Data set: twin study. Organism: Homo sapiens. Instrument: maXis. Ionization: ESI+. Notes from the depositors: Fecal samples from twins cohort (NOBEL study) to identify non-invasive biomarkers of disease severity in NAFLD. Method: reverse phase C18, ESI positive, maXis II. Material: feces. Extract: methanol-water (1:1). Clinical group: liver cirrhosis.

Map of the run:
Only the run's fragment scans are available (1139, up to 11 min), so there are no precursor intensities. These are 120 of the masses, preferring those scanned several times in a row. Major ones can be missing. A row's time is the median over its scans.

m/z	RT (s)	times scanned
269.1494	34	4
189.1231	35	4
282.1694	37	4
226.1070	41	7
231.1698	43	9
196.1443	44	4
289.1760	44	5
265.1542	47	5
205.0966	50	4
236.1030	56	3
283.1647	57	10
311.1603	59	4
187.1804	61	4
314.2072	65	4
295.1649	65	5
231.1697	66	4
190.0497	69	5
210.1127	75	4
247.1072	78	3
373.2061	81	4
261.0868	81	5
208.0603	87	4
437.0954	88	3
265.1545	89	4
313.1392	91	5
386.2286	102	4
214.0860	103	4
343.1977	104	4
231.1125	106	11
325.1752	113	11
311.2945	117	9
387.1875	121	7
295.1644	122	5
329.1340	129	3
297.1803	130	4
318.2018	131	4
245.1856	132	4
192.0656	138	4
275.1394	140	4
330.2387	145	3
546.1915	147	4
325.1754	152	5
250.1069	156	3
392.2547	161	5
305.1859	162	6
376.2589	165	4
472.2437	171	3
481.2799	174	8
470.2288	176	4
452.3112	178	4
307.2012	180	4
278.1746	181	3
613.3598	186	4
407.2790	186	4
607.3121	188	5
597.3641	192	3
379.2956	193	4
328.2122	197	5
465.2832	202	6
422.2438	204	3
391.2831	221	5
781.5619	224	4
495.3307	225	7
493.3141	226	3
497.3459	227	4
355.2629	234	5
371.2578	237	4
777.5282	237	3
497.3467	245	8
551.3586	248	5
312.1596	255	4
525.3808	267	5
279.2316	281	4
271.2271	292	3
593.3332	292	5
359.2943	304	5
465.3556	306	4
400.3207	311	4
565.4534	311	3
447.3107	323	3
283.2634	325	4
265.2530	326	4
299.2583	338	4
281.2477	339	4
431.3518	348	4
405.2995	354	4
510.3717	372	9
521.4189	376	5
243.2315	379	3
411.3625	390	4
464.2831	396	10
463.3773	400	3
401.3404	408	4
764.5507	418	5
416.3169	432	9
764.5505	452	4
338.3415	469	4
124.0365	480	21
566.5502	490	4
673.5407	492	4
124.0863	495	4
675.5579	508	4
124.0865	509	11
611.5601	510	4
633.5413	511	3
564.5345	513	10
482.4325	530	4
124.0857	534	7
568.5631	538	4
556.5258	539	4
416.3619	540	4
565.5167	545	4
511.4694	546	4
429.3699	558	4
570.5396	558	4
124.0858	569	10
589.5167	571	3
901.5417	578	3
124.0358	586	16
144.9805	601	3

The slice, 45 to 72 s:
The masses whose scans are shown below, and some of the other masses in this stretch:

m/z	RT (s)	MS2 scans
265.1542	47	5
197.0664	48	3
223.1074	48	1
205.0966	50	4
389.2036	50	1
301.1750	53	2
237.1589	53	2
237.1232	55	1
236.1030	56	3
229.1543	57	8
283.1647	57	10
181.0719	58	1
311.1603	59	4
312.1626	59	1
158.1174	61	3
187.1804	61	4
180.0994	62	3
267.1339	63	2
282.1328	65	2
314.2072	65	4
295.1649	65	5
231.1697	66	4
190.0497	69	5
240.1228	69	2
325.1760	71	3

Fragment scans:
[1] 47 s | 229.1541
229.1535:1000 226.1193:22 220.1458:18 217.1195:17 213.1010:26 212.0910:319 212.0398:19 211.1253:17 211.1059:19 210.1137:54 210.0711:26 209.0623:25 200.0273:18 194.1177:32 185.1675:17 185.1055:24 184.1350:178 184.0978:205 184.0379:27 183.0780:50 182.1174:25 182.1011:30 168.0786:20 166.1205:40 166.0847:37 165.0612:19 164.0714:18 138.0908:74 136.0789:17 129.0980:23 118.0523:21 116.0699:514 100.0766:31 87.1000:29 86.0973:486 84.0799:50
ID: Composition C11H21N2O3+; not identified further. A better scan would help confirm this.

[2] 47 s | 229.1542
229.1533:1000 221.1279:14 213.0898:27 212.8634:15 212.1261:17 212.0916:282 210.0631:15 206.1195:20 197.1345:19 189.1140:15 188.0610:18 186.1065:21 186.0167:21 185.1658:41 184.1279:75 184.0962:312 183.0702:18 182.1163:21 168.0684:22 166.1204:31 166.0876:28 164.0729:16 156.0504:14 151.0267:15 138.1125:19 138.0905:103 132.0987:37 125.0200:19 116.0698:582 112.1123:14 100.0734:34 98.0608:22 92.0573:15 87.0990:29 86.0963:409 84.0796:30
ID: Likely formula C11H20N2O3 ([M+H]+, ion C11H21N2O3+). A better scan would help confirm this.
Annotated peaks: m/z 84.0796 C5H10N+; m/z 86.0963 C5H12N+; m/z 116.0698 C5H10NO2+; m/z 138.0905 C8H12NO+ (C3H9NO2 lost); m/z 184.0962 C9H14NO3+ (C2H7N lost); m/z 229.1533 C11H21N2O3+ (precursor)

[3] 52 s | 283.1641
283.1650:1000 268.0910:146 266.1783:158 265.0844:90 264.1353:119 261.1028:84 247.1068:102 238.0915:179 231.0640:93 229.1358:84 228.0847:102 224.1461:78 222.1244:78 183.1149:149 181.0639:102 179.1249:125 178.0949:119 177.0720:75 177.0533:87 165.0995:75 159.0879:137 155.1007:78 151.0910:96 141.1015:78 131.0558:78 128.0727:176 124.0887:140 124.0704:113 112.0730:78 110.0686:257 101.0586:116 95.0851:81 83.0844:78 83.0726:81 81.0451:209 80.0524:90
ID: Ion formula probably C14H23N2O4+. This ion alone may not settle the call.

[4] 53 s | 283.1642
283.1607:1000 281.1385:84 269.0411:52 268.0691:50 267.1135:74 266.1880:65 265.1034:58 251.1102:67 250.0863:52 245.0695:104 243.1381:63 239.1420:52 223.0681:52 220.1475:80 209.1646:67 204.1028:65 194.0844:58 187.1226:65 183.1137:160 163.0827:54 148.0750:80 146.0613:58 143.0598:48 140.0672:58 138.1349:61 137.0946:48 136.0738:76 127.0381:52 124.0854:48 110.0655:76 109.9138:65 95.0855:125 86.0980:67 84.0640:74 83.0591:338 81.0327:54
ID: Neutral losses: C2H2O3 to 209.1646. By mass alone: 95.0855 C7H11+.

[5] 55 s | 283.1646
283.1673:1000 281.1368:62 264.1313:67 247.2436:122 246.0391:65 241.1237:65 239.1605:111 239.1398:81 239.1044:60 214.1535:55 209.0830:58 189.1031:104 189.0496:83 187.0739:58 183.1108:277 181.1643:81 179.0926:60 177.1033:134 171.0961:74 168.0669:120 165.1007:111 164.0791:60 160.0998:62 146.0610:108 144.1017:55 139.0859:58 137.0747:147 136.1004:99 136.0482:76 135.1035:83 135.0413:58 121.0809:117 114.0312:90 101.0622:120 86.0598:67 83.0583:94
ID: By mass alone: 144.1017 C7H14NO2+, 86.0598 C4H8NO+.

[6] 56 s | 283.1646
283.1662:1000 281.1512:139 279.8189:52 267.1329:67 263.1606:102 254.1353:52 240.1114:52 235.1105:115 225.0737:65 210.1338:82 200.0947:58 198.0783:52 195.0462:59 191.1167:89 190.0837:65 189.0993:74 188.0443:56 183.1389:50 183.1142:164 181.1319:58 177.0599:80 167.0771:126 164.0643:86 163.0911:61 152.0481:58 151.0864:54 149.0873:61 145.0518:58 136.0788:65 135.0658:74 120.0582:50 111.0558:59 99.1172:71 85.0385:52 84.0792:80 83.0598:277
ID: Ion formula probably C14H23N2O4+. This ion alone may not settle the call.

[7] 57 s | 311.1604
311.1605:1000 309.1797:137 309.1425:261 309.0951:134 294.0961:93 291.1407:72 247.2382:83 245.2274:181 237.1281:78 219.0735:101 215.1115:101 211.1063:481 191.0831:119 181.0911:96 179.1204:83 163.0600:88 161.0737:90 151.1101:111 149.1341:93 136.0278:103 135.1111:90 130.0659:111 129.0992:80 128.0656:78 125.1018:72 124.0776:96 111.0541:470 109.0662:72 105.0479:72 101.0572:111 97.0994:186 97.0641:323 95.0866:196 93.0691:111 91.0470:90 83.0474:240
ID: By mass alone: 163.0600 C6H11O5+, 93.0691 C7H9+.

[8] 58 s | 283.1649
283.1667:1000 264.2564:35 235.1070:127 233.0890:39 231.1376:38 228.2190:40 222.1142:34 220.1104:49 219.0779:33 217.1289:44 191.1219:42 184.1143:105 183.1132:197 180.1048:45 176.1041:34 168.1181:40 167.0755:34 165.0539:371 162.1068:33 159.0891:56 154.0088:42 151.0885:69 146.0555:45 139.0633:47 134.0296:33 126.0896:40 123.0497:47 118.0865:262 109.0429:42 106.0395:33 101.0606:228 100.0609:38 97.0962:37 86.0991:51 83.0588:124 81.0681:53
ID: By mass alone: 118.0865 C5H12NO2+, 106.0395 C5H4N3+.

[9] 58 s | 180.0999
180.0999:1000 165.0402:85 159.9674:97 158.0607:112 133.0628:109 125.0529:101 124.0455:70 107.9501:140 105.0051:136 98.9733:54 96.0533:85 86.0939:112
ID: Ion formula probably C8H15NNaO2+. A better scan would help confirm this.

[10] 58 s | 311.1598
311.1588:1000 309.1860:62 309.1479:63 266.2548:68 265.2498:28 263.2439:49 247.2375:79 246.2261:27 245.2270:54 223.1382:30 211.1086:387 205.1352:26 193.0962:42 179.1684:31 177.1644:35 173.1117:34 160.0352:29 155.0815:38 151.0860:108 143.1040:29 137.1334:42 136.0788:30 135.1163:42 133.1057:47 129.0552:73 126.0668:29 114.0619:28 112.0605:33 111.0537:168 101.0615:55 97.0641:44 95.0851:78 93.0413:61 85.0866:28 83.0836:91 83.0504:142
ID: Ion formula probably C15H23N2O5+. The call may need more than this one scan.

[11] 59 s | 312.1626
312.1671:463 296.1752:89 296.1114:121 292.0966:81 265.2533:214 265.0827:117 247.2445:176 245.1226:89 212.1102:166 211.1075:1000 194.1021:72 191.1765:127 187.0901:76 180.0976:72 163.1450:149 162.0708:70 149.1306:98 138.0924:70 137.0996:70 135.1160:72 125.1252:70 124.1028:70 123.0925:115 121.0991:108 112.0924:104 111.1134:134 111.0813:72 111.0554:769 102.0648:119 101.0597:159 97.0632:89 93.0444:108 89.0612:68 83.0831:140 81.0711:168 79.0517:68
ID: By mass alone: 135.1160 C10H15+, 111.0554 C5H7N2O+, 101.0597 C5H9O2+, 93.0444 C5H5N2+.

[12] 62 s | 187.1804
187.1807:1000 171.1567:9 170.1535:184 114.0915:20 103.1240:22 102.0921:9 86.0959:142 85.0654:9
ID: Likely formula C10H22N2O ([M+H]+, ion C10H23N2O+).
Annotated peaks: m/z 85.0654 C5H9O+; m/z 86.0959 C5H12N+; m/z 102.0921 C5H12NO+ (C5H11N lost); m/z 114.0915 C6H12NO+ (C4H11N lost); m/z 170.1535 C10H20NO+ (NH3 lost); m/z 187.1807 C10H23N2O+ (precursor)
Ranked candidates for C10H22N2O [M+H]+: C5:0 Cadaverine, CCCCC(=O)NCCCCCN (in silico) 0.06; N-(5-aminopentyl)-3-methylbutanamide, CC(C)CC(=O)NCCCCCN (in silico) 0.05; something else 0.89

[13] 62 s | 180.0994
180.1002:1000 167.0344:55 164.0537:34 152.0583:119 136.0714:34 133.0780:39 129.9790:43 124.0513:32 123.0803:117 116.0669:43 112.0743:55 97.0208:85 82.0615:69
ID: Ion formula probably C8H15NNaO2+. A better scan would help confirm this.

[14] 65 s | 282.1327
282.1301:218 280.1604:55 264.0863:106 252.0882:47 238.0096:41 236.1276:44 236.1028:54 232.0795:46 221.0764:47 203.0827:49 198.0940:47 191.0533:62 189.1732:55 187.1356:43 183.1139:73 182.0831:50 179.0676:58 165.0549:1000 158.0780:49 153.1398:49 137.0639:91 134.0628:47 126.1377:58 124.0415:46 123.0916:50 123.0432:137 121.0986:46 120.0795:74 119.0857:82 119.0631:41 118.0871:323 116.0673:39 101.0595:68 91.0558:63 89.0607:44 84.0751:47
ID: Composition C14H20NO5+; not identified further.
Annotated peaks: m/z 101.0595 C5H9O2+; m/z 119.0857 C9H11+; m/z 120.0795 C8H10N+; m/z 123.0432 C7H7O2+; m/z 165.0549 C9H9O3+; m/z 236.1276 C13H18NO3+ (CH2O2 lost); m/z 282.1301 C14H20NO5+ (precursor)

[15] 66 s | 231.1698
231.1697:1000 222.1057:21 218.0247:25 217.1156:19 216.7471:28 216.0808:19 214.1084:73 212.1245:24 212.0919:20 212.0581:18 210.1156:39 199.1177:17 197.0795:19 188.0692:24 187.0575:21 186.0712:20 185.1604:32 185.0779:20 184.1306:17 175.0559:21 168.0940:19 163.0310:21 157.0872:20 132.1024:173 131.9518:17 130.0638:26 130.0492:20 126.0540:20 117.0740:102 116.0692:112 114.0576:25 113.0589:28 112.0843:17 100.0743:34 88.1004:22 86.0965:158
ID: Likely formula C11H22N2O3 ([M+H]+, ion C11H23N2O3+).

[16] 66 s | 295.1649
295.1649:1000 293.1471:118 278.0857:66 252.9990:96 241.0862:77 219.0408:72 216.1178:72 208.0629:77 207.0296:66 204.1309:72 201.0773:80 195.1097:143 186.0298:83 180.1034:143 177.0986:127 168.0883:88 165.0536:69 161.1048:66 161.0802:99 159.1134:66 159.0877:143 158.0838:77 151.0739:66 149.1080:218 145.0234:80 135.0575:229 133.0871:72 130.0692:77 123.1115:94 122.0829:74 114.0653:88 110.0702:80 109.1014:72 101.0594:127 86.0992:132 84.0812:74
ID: Composition C15H23N2O4+; not identified further. A better scan would help confirm this.

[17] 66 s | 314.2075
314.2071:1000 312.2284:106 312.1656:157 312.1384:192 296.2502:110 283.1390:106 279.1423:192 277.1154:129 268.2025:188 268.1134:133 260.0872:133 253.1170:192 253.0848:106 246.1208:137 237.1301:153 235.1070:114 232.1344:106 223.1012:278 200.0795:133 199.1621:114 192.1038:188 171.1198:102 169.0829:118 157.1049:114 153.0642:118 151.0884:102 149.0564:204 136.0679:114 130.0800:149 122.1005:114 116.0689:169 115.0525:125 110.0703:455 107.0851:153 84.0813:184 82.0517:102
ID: Ion formula probably C15H28N3O4+. A better scan would help confirm this. Some main peaks are unassigned, so the spectrum may be mixed.

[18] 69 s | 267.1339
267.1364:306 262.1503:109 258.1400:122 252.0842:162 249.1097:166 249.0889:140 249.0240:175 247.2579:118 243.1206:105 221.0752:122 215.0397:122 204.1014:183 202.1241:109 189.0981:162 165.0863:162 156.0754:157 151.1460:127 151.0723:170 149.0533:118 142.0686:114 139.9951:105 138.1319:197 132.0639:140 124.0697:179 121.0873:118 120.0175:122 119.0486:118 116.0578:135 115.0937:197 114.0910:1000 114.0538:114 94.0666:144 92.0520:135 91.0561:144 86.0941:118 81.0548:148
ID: Ion formula probably C13H19N2O4+. A better scan would help confirm this.

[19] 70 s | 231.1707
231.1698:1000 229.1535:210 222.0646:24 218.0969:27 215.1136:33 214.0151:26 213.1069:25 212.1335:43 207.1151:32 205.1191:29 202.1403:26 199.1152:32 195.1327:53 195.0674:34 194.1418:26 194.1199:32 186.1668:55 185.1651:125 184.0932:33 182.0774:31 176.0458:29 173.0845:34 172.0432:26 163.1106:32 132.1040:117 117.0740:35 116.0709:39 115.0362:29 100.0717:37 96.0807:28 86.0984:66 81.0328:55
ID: Composition C11H23N2O3+; not identified further. A better scan would help confirm this.

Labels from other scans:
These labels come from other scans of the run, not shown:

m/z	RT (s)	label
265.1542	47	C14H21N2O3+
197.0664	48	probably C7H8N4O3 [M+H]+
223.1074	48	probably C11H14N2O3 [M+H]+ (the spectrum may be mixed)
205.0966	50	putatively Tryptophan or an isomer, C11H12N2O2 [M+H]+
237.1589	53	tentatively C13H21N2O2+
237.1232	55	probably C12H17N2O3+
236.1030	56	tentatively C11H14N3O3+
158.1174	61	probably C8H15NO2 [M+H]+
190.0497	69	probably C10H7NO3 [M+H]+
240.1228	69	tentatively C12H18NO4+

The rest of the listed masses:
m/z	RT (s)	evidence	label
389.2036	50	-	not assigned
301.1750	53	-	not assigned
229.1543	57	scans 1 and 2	probably C11H20N2O3 [M+H]+
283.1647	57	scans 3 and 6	tentatively C14H23N2O4+
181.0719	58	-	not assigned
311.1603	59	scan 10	tentatively C15H23N2O5+
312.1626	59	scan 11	not assigned
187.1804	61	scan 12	probably C10H22N2O [M+H]+
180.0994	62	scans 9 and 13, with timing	probably [M+Na]+ of the molecule that gives 158.1174 (C8H15NO2)
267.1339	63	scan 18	tentatively C13H19N2O4+
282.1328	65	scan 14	C14H20NO5+
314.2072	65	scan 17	tentatively C15H28N3O4+ (the spectrum may be mixed)
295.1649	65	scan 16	probably C15H23N2O4+
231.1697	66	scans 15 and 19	probably C11H22N2O3 [M+H]+
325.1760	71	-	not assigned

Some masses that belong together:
- At 61 s, 2 masses probably come from one molecule, C8H15NO2: 158.1174 [M+H]+ and 180.0994 [M+Na]+.